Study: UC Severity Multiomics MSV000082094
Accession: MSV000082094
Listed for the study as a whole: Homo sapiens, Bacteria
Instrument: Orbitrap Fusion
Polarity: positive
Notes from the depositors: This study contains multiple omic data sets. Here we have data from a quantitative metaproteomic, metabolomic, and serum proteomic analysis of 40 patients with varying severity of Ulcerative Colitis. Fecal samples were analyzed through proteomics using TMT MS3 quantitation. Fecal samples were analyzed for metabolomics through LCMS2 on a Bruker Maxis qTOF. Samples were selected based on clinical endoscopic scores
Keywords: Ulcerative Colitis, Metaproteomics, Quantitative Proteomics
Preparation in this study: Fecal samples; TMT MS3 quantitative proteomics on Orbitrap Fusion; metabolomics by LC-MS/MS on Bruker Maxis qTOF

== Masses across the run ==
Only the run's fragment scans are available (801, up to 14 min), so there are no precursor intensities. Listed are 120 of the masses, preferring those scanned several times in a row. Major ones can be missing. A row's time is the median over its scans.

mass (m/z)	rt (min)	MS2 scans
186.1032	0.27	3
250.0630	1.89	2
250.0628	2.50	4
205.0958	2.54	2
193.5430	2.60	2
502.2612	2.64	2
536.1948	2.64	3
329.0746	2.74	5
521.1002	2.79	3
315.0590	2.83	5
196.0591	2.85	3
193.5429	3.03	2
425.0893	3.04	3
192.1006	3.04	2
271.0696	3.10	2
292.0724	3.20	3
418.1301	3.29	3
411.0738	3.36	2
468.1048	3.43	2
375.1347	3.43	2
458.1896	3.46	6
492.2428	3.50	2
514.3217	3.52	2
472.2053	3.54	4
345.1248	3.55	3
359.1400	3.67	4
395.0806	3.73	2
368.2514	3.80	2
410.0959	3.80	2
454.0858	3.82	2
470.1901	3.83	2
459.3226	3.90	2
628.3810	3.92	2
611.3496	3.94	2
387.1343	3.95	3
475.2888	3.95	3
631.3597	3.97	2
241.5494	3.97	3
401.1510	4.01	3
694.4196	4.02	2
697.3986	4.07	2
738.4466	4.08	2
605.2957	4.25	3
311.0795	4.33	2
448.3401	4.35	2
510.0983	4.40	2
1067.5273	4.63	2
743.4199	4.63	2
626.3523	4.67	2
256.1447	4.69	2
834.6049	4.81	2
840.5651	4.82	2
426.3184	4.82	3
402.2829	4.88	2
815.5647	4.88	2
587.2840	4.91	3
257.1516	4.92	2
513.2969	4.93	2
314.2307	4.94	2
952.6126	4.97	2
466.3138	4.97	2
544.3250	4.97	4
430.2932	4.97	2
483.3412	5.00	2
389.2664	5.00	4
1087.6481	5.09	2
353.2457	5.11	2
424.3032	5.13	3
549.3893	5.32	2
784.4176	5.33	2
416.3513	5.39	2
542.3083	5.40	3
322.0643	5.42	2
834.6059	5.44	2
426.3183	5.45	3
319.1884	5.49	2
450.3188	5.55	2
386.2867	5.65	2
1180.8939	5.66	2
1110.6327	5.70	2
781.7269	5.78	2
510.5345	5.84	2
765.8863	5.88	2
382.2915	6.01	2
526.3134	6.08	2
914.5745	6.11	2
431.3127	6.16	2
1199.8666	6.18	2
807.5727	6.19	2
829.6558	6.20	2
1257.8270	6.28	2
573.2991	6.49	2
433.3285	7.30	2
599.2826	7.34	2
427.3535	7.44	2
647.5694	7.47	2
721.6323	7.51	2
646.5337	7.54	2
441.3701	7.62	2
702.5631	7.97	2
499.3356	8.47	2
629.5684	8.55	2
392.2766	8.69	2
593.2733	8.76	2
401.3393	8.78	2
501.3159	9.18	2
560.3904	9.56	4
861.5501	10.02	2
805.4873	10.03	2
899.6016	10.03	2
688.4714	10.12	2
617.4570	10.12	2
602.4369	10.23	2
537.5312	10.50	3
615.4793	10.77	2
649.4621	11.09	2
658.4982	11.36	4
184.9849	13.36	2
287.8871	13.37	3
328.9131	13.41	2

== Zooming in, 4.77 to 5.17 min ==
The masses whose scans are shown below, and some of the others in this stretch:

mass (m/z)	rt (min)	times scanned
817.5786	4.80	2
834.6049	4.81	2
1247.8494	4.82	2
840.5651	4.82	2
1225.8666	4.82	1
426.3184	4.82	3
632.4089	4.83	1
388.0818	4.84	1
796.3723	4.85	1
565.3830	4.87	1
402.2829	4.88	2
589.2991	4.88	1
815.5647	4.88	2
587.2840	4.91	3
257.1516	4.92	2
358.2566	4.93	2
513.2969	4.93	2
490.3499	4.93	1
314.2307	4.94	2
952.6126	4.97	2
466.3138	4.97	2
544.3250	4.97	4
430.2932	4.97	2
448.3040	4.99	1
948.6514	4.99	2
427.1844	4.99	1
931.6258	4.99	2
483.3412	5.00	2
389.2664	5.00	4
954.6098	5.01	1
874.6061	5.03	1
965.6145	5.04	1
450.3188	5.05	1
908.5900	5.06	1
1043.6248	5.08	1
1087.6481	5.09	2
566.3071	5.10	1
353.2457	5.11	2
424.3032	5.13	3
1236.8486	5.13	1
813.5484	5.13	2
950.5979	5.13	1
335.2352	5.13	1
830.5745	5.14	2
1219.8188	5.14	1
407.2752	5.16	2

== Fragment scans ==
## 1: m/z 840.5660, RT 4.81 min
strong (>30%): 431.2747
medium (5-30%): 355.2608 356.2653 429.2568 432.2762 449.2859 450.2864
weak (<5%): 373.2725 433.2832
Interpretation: Tentative composition C48H80NaO10+. What was isolated is the M+1 isotope of that ion. (p = 0.51)

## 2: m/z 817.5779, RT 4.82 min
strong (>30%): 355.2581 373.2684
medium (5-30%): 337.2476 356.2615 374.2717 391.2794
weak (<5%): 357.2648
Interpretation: Ion formula C48H81O10+; adduct and structure open. A better scan would help confirm this. Much of the strong signal is not assigned to this ion.

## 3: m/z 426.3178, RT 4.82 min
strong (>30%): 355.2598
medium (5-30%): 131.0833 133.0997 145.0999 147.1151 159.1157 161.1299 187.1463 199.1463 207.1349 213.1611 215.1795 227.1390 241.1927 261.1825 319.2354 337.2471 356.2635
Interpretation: [M+NH4]+ of C24H40O5. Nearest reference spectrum cholic acid, CC(CCC(=O)O)C1CCC2C3C(O)CC4CC(O)CCC4(C)C3CC(O)C12C; the fit is partial, so an isomer is as likely. Belongs to Steroids and steroid derivatives.
Peak assignments: 133.0997 C10H13+ | 145.0999 C11H13+ | 147.1151 C11H15+ | 159.1157 C12H15+ | 187.1463 C14H19+ | 199.1463 C15H19+ | 213.1611 C16H21+ | 215.1795 C16H23+ | 355.2598 C24H35O2+

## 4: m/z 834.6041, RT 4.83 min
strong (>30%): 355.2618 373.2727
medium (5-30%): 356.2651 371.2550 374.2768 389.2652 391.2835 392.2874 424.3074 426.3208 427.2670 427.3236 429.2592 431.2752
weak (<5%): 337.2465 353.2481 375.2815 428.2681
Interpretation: Elutes with scan 3, and together they fit one molecule, C24H40O5, as [M+NH4]+ there and [2M+NH4]+ here. So this ion is probably C48H84NO10+.
Peak assignments: 355.2618 C24H35O2+ | 371.2550 C24H35O3+ | 373.2727 C24H37O3+ | 389.2652 C24H37O4+ | 391.2835 C24H39O4+ | 424.3074 C24H42NO5+ | 426.3208 C24H44NO5+ | 427.2670 C23H39O7+ | 431.2752 C26H39O5+

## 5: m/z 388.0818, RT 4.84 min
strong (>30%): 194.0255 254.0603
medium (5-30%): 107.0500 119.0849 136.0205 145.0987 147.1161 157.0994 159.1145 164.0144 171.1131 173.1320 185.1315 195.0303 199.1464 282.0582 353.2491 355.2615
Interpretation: Fragments with one fitting formula: 173.1320 C13H17+, 147.1161 C11H15+, 119.0849 C9H11+.

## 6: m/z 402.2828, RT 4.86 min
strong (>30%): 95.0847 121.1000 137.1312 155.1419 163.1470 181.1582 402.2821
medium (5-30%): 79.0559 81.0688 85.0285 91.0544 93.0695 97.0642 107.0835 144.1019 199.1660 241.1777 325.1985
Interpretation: Likely formula C21H39NO6 ([M+H]+, ion C21H40NO6+). (p = 0.87).
Peak assignments: 81.0688 C6H9+ | 85.0285 C4H5O2+ | 91.0544 C7H7+ | 93.0695 C7H9+ | 95.0847 C7H11+ | 97.0642 C6H9O+ | 121.1000 C9H13+ | 137.1312 C10H17+ | 144.1019 C7H14NO2+ | 155.1419 C10H19O+ | 163.1470 C12H19+ | 181.1582 C12H21O+ | 241.1777 C14H25O3+ loss of C7H15NO3 | 325.1985 C18H29O5+ | 402.2821 C21H40NO6+ precursor

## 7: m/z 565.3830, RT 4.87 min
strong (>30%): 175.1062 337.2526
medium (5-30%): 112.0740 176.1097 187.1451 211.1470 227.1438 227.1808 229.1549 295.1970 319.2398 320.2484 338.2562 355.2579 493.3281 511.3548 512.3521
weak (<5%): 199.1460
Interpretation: Tentative composition C31H53N2O7+. (p = 0.59). Class: Steroids and steroid derivatives.
Peak assignments: 112.0740 C6H10NO+ | 175.1062 C7H15N2O3+ | 199.1460 C15H19+ | 211.1470 C16H19+ | 227.1438 C16H19O+ | 229.1549 C11H21N2O3+ | 355.2579 C19H35N2O4+ | 493.3281 C27H45N2O6+ loss of C4H8O | 511.3548 C31H47N2O4+ loss of 3 H2O | 512.3521 C28H50NO7+ loss of C3H3N
Candidates for C31H52N2O7 [M+H]+, with the chance of each: CC(=O)NC(CCCNC(=O)CCC(C)C1CCC2C3C(O)CC4CC(O)CCC4(C)C3CC(O)C12C)C(=O)O, p=17% | CC(=O)NC(CCCNC(=O)CCC(C)C1CCC2C3C(O)C(O)C4CC(O)CCC4(C)C3CCC12C)C(=O)O, p=5% | CC(CCC(=O)NC(CCCCNC=O)C(=O)O)C1CCC2C3C(O)CC4CC(O)CCC4(C)C3CC(O)C12C (in silico), p=3% | other, p=75%

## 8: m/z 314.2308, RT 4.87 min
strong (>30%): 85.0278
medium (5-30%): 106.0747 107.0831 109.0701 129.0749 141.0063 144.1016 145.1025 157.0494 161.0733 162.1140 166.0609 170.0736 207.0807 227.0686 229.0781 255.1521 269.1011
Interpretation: Ion formula C17H32NO4+; adduct and structure open. (p = 0.94). Class: Fatty Acyls.
Peak assignments: 85.0278 C4H5O2+ | 144.1016 C7H14NO2+ loss of C10H18O2 | 157.0494 C7H9O4+ loss of C10H23N

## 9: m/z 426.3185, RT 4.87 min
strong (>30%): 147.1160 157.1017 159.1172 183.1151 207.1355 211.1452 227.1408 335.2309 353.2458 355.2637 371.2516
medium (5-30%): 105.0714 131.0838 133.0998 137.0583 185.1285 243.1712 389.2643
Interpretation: Likely formula C24H40O5 ([M+NH4]+, ion C24H44NO5+). (p = 0.78). Class: Steroids and steroid derivatives.
Peak assignments: 131.0838 C10H11+ | 133.0998 C10H13+ | 137.0583 C8H9O2+ | 147.1160 C11H15+ | 157.1017 C12H13+ | 159.1172 C12H15+ | 183.1151 C14H15+ | 207.1355 C13H19O2+ | 227.1408 C16H19O+ | 355.2637 C24H35O2+

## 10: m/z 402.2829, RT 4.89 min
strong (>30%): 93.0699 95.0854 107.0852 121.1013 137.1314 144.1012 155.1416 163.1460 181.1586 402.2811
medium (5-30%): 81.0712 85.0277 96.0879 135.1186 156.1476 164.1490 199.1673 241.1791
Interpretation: Likely formula C21H39NO6 ([M+H]+, ion C21H40NO6+). (p = 0.88).
Peak assignments: 85.0277 C4H5O2+ | 93.0699 C7H9+ | 95.0854 C7H11+ | 107.0852 C8H11+ | 121.1013 C9H13+ | 137.1314 C10H17+ | 144.1012 C7H14NO2+ | 155.1416 C10H19O+ | 163.1460 C12H19+ | 181.1586 C12H21O+ | 199.1673 C12H23O2+ | 241.1791 C14H25O3+ loss of C7H15NO3 | 402.2811 C21H40NO6+ precursor

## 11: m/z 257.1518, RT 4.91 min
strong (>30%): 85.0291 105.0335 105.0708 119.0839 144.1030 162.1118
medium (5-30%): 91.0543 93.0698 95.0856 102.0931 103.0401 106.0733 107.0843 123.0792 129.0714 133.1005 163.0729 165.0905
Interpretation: Fragments with one fitting formula: 133.1005 C10H13+, 95.0856 C7H11+, 93.0698 C7H9+, 91.0543 C7H7+, 85.0291 C4H5O2+.

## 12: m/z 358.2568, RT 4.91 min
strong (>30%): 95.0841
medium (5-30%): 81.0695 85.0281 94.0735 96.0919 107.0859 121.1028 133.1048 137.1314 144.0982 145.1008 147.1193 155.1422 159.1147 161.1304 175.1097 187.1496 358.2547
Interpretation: Tentative composition C19H36NO5+. (p = 0.52).
Peak assignments: 81.0695 C6H9+ | 85.0281 C4H5O2+ | 95.0841 C7H11+ | 107.0859 C8H11+ | 137.1314 C10H17+ | 145.1008 C11H13+ | 155.1422 C10H19O+ | 159.1147 C12H15+ | 161.1304 C12H17+ | 175.1097 C12H15O+ | 358.2547 C19H36NO5+ precursor

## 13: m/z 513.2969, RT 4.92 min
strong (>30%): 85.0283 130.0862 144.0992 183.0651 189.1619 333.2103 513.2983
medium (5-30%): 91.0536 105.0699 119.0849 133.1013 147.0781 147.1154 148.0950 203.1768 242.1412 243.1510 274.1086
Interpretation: Tentative composition C26H45N2O6S+. (p = 0.56).
Peak assignments: 85.0283 C4H5O2+ | 91.0536 C7H7+ | 105.0699 C8H9+ | 119.0849 C9H11+ | 130.0862 C6H12NO2+ | 133.1013 C10H13+ | 147.1154 C11H15+ | 148.0950 C6H14NO3+ | 183.0651 C9H11O4+ | 189.1619 C14H21+ | 203.1768 C15H23+ | 243.1510 C12H23N2OS+ | 274.1086 C12H20NO4S+ | 513.2983 C26H45N2O6S+ precursor
Candidates for C26H44N2O6S [M+H]+, with the chance of each: CCCCCCCC=CC=CC=CC(CC(=O)OC(CC(=O)[O-])C[N+](C)(C)C)SCC(N)C(=O)O (in silico), p=15% | other, p=85%

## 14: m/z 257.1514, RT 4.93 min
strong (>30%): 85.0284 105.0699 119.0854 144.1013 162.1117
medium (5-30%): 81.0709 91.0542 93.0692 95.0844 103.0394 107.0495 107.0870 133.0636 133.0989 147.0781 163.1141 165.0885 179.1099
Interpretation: Fragments with one fitting formula: 119.0854 C9H11+, 107.0495 C7H7O+, 105.0699 C8H9+, 91.0542 C7H7+, 85.0284 C4H5O2+.

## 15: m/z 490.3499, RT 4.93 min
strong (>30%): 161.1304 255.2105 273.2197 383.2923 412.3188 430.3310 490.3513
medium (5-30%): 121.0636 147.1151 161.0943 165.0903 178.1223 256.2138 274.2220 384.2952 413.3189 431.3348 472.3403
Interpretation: Likely formula C29H47NO5 ([M+H]+, ion C29H48NO5+). (p = 0.94). Class: Steroids and steroid derivatives.
Peak assignments: 121.0636 C8H9O+ | 147.1151 C11H15+ | 161.0943 C11H13O+ | 161.1304 C12H17+ | 165.0903 C10H13O2+ | 178.1223 C11H16NO+ | 255.2105 C19H27+ | 273.2197 C19H29O+ | 383.2923 C26H39O2+ loss of C3H9NO3 | 412.3188 C27H42NO2+ loss of C2H6O3 | 430.3310 C27H44NO3+ loss of C2H4O2 | 472.3403 C29H46NO4+ loss of H2O | 490.3513 C29H48NO5+ precursor
Candidates for C29H47NO5 [M+H]+, with the chance of each: CC(=O)OC1CC(CO)CNC12OC1CC3C4CCC5CC(O)CCC5(C)C4CCC3(C)C1C2C (in silico), p=15% | CC(=O)OC1CCC2(C)C(CCC3C2CCC2(C)C3CC3OC4(NCC(CO)CC4O)C(C)C32)C1 (in silico), p=3% | other, p=82%

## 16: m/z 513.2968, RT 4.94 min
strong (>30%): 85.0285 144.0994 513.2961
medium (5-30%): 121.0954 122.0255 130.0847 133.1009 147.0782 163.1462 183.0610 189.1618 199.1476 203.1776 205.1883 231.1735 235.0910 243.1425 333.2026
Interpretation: Fragments with one fitting formula: 133.1009 C10H13+, 121.0954 C4H13N2O2+, 85.0285 C4H5O2+.

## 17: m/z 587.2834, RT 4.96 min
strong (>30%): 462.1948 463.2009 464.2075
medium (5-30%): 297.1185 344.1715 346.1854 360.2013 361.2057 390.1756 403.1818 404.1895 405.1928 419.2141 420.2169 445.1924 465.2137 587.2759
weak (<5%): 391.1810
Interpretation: Likely formula C33H38N4O6 ([M+H]+, ion C33H39N4O6+). (p = 0.91). Class: Tetrapyrroles and derivatives.
Peak assignments: 297.1185 C12H17N4O5+ | 403.1818 C21H27N2O6+ loss of C12H12N2 | 419.2141 C22H31N2O6+ loss of C11H8N2 | 445.1924 C30H25N2O2+ | 463.2009 C30H27N2O3+
Candidates for C33H38N4O6 [M+H]+, with the chance of each: C=CC1=C(C)C(=O)NC1=CC1=NC(=Cc2[nH]c(CC3NC(=O)C(CC)=C3C)c(C)c2CCC(=O)O)C(CCC(=O)O)=C1C (in silico), p=12% | other, p=88%

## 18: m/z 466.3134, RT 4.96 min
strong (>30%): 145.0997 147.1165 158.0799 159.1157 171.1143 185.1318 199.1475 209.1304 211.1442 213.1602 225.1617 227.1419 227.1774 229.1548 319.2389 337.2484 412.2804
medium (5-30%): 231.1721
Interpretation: Neutral formula C26H43NO6 ([M+H]+); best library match glycocholic acid, SMILES CC(CCC(=O)NCC(=O)O)C1CCC2C3C(O)CC4CC(O)CCC4(C)C3CC(O)C12C. Belongs to Steroids and steroid derivatives.
Peak assignments: 145.0997 C11H13+ | 147.1165 C11H15+ | 158.0799 C7H12NO3+ from *C(C)CCC(=O)NCC(=O)O | 159.1157 C12H15+ | 185.1318 C14H17+ | 199.1475 C15H19+ | 209.1304 C16H17+ | 225.1617 C17H21+ | 227.1419 C16H19O+ | 227.1774 C17H23+ | 319.2389 C24H31+ | 337.2484 C24H33O+

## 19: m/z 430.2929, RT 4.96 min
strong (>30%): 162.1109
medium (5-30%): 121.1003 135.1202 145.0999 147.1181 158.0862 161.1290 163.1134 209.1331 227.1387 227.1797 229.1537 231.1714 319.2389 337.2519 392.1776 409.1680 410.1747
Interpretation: [M+H-2H2O]+ of C26H43NO6; a weak lead is glycocholic acid, CC(CCC(=O)NCC(=O)O)C1CCC2C3C(O)CC4CC(O)CCC4(C)C3CC(O)C12C or something close to it. This ion alone may not settle the call. (p = 0.56).
Peak assignments: 121.1003 C9H13+ | 145.0999 C11H13+ | 162.1109 C7H16NO3+ | 209.1331 C16H17+ | 227.1797 C17H23+ | 231.1714 C16H23O+ loss of C10H17NO3 | 319.2389 C24H31+ | 337.2519 C24H33O+ loss of C2H7NO3

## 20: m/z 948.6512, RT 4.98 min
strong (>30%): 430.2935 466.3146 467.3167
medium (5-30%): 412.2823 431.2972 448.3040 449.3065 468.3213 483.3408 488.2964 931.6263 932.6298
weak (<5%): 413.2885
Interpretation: Comes out with scan 18, and together they fit one molecule, C26H43NO6, as [M+H]+ there and [2M+NH4]+ here. Likely glycocholic acid, CC(CCC(=O)NCC(=O)O)C1CCC2C3C(O)CC4CC(O)CCC4(C)C3CC(O)C12C (C26H43NO6, [2M+NH4]+). (p = 0.75). Class: Steroids and steroid derivatives. This ion alone may not settle the call.
Peak assignments: 430.2935 C26H40NO4+ | 448.3040 C26H42NO5+ | 466.3146 C26H44NO6+ | 931.6263 C52H87N2O12+ loss of NH3

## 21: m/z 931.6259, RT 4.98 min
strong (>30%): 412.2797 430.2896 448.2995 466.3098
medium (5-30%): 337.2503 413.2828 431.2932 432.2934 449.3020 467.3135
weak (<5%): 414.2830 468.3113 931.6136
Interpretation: Comes out with scan 18, and together they fit one molecule, C26H43NO6, as [M+H]+ there and [2M+H]+ here. The ion is then C52H87N2O12+.
Peak assignments: 337.2503 C24H33O+ | 448.2995 C33H38N+ | 466.3098 C33H40NO+ | 931.6136 C52H87N2O12+ precursor

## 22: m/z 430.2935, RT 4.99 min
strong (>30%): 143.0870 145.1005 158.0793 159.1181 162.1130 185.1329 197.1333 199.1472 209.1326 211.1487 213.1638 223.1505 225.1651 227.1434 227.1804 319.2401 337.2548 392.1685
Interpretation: Ion formula C26H40NO4+; adduct and structure open. (p = 1.00). Class: Steroids and steroid derivatives.
Peak assignments: 145.1005 C11H13+ | 158.0793 C7H12NO3+ | 162.1130 C7H16NO3+ | 185.1329 C14H17+ | 199.1472 C15H19+ | 209.1326 C16H17+ | 211.1487 C16H19+ | 213.1638 C16H21+ | 227.1434 C16H19O+ | 227.1804 C17H23+ | 319.2401 C24H31+

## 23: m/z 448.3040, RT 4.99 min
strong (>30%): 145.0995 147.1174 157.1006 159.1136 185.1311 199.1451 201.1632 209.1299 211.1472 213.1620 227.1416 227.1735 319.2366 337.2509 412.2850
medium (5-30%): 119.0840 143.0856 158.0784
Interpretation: Appears at about the same time as scan 19, and the two masses fit one molecule, C26H43NO6, as [M+H-2H2O]+ there and [M+H-H2O]+ here. The ion is then C26H42NO5+.
Peak assignments: 119.0840 C9H11+ | 143.0856 C11H11+ | 145.0995 C11H13+ | 147.1174 C11H15+ | 157.1006 C12H13+ | 185.1311 C14H17+ | 201.1632 C15H21+ | 209.1299 C16H17+ | 211.1472 C16H19+ | 213.1620 C16H21+ | 227.1416 C16H19O+ | 337.2509 C24H33O+ | 412.2850 C26H38NO3+ loss of 2 H2O

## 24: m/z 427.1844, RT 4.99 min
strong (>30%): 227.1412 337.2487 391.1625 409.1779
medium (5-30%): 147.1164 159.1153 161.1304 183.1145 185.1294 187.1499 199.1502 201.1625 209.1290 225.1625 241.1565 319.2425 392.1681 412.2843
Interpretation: Likely formula C23H26N2O6 ([M+H]+, ion C23H27N2O6+). A better scan would help confirm this. (p = 0.88).
Peak assignments: 147.1164 C11H15+ | 159.1153 C12H15+ | 161.1304 C12H17+ | 183.1145 C14H15+ | 201.1625 C15H21+ | 209.1290 C11H17N2O2+ | 225.1625 C17H21+ | 227.1412 C16H19O+ | 241.1565 C17H21O+ loss of C6H6N2O5 | 391.1625 C23H23N2O4+ loss of 2 H2O

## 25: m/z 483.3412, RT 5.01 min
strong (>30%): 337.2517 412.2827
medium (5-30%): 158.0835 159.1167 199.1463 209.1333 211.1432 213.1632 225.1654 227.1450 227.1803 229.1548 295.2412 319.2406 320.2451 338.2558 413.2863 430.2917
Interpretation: Elutes with scan 18, and the two masses fit one molecule, C26H43NO6, as [M+H]+ there and [M+NH4]+ here. Level 3: C26H43NO6 | [M+NH4]+ | glycocholic acid or isomer | CC(CCC(=O)NCC(=O)O)C1CCC2C3C(O)CC4CC(O)CCC4(C)C3CC(O)C12C. (Lipids and lipid-like molecules > Steroids and steroid derivatives).
Peak assignments: 159.1167 C12H15+ | 199.1463 C15H19+ | 209.1333 C16H17+ | 211.1432 C11H19N2O2+ | 213.1632 C16H21+ | 227.1803 C17H23+ | 229.1548 C11H21N2O3+ | 319.2406 C24H31+ | 337.2517 C24H33O+ | 412.2827 C26H38NO3+ | 430.2917 C26H40NO4+ loss of 2 H2O + NH3

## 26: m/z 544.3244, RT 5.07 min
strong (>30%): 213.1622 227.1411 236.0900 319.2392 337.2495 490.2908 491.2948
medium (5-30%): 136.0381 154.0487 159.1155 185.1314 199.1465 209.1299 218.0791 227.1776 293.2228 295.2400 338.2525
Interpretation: Ion formula C31H46NO7+; adduct and structure open. (p = 0.99). Class: Steroids and steroid derivatives.
Peak assignments: 136.0381 C7H6NO2+ | 154.0487 C7H8NO3+ | 159.1155 C12H15+ | 185.1314 C14H17+ | 199.1465 C15H19+ | 209.1299 C16H17+ | 213.1622 C16H21+ | 218.0791 C12H12NO3+ | 227.1411 C16H19O+ | 227.1776 C17H23+ | 236.0900 C12H14NO4+ | 293.2228 C22H29+ | 295.2400 C22H31+ | 319.2392 C24H31+ | 337.2495 C24H33O+ | 490.2908 C31H40NO4+ loss of 3 H2O

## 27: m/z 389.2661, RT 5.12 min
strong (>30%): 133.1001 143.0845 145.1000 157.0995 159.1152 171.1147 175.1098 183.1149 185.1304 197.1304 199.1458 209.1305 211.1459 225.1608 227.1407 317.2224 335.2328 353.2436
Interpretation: Ion formula C24H37O4+; adduct and structure open. (p = 1.00). Class: Steroids and steroid derivatives.
Peak assignments: 133.1001 C10H13+ | 143.0845 C11H11+ | 145.1000 C11H13+ | 157.0995 C12H13+ | 159.1152 C12H15+ | 171.1147 C13H15+ | 175.1098 C12H15O+ | 183.1149 C14H15+ | 185.1304 C14H17+ | 197.1304 C15H17+ loss of C9H20O4 | 199.1458 C15H19+ loss of C9H18O4 | 209.1305 C16H17+ | 211.1459 C16H19+ loss of C8H18O4 | 225.1608 C17H21+ loss of C7H16O4 | 227.1407 C16H19O+ loss of C8H18O3 | 317.2224 C24H29+ | 335.2328 C24H31O+ loss of 3 H2O | 353.2436 C24H33O2+ loss of 2 H2O

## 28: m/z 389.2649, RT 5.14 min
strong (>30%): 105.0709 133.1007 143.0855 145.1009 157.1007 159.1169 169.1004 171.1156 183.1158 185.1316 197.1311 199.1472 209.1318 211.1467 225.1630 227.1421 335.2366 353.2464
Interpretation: Ion formula C24H37O4+; adduct and structure open. (p = 1.00). Class: Steroids and steroid derivatives.
Peak assignments: 133.1007 C10H13+ | 143.0855 C11H11+ | 145.1009 C11H13+ | 157.1007 C12H13+ | 159.1169 C12H15+ | 169.1004 C13H13+ | 171.1156 C13H15+ | 183.1158 C14H15+ | 185.1316 C14H17+ | 197.1311 C15H17+ loss of C9H20O4 | 199.1472 C15H19+ loss of C9H18O4 | 209.1318 C16H17+ | 211.1467 C16H19+ loss of C8H18O4 | 225.1630 C17H21+ loss of C7H16O4 | 227.1421 C16H19O+ loss of C8H18O3 | 335.2366 C24H31O+ loss of 3 H2O | 353.2464 C24H33O2+ loss of 2 H2O

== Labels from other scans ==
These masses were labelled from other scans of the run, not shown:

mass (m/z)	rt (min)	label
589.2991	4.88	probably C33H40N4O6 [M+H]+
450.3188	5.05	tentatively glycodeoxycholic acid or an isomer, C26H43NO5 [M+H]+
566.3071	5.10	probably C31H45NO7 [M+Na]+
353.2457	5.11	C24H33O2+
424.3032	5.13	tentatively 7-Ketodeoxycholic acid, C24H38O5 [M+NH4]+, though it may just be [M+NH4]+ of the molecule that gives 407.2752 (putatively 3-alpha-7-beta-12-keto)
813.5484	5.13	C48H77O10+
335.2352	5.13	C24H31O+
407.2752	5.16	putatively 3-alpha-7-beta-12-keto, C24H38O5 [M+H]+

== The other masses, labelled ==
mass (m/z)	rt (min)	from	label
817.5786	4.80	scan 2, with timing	probably [2M+H]+ of the molecule that gives 426.3184 (tentatively cholic acid or an isomer)
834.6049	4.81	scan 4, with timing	probably [2M+NH4]+ of the molecule that gives 426.3184 (tentatively cholic acid or an isomer)
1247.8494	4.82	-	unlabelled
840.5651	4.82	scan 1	perhaps an isotope peak of C48H80NaO10+
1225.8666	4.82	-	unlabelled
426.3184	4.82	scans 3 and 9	tentatively cholic acid or an isomer, C24H40O5 [M+NH4]+
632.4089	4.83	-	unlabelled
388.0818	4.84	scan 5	unlabelled
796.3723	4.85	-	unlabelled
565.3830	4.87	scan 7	tentatively C31H53N2O7+
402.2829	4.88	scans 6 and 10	probably C21H39NO6 [M+H]+
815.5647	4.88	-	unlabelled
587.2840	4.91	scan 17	probably C33H38N4O6 [M+H]+
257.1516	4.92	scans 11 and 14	unlabelled
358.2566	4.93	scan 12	tentatively C19H36NO5+
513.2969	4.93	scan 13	tentatively C26H45N2O6S+
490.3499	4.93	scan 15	probably C29H47NO5 [M+H]+
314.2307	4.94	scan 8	C17H32NO4+
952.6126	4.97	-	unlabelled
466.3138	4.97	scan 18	putatively glycocholic acid, C26H43NO6 [M+H]+
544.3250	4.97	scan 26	C31H46NO7+
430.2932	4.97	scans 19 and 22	tentatively glycocholic acid or an isomer, C26H43NO6 [M+H-2H2O]+
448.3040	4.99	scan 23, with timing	probably [M+H-H2O]+ of the molecule that gives 430.2932 (tentatively glycocholic acid or an isomer)
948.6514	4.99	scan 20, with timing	probably [2M+NH4]+ of the molecule that gives 466.3138 (putatively glycocholic acid)
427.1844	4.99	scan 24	probably C23H26N2O6 [M+H]+
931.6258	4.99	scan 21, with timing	probably [2M+H]+ of the molecule that gives 466.3138 (putatively glycocholic acid)
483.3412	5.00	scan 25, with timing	probably [M+NH4]+ of the molecule that gives 466.3138 (putatively glycocholic acid)
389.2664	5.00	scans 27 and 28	C24H37O4+
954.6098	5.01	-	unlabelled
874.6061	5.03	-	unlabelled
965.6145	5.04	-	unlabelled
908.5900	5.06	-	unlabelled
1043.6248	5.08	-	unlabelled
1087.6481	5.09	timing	probably [2M+H]+ of the molecule that gives 566.3071 (C31H45NO7)
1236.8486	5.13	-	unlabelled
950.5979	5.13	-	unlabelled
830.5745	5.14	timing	probably [2M+NH4]+ of the molecule that gives 407.2752 (putatively 3-alpha-7-beta-12-keto)
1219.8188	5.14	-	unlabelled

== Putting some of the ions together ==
- At 4.82 min, 3 masses probably come from one molecule, tentatively cholic acid or an isomer (C24H40O5): 426.3184 [M+NH4]+, 817.5786 [2M+H]+ and 834.6049 [2M+NH4]+.
- At 4.97 min, 4 masses probably come from one molecule, putatively glycocholic acid (C26H43NO6): 466.3138 [M+H]+, 483.3412 [M+NH4]+, 931.6258 [2M+H]+ and 948.6514 [2M+NH4]+.
- At 4.97 min, 2 masses probably come from one molecule, tentatively glycocholic acid or an isomer (C26H43NO6): 430.2932 [M+H-2H2O]+ and 448.3040 [M+H-H2O]+.
- At 5.10 min, 2 masses probably come from one molecule, C31H45NO7: 566.3071 [M+Na]+ and 1087.6481 [2M+H]+.
- At 5.16 min, 2 masses probably come from one molecule, putatively 3-alpha-7-beta-12-keto (C24H38O5): 407.2752 [M+H]+ and 830.5745 [2M+NH4]+.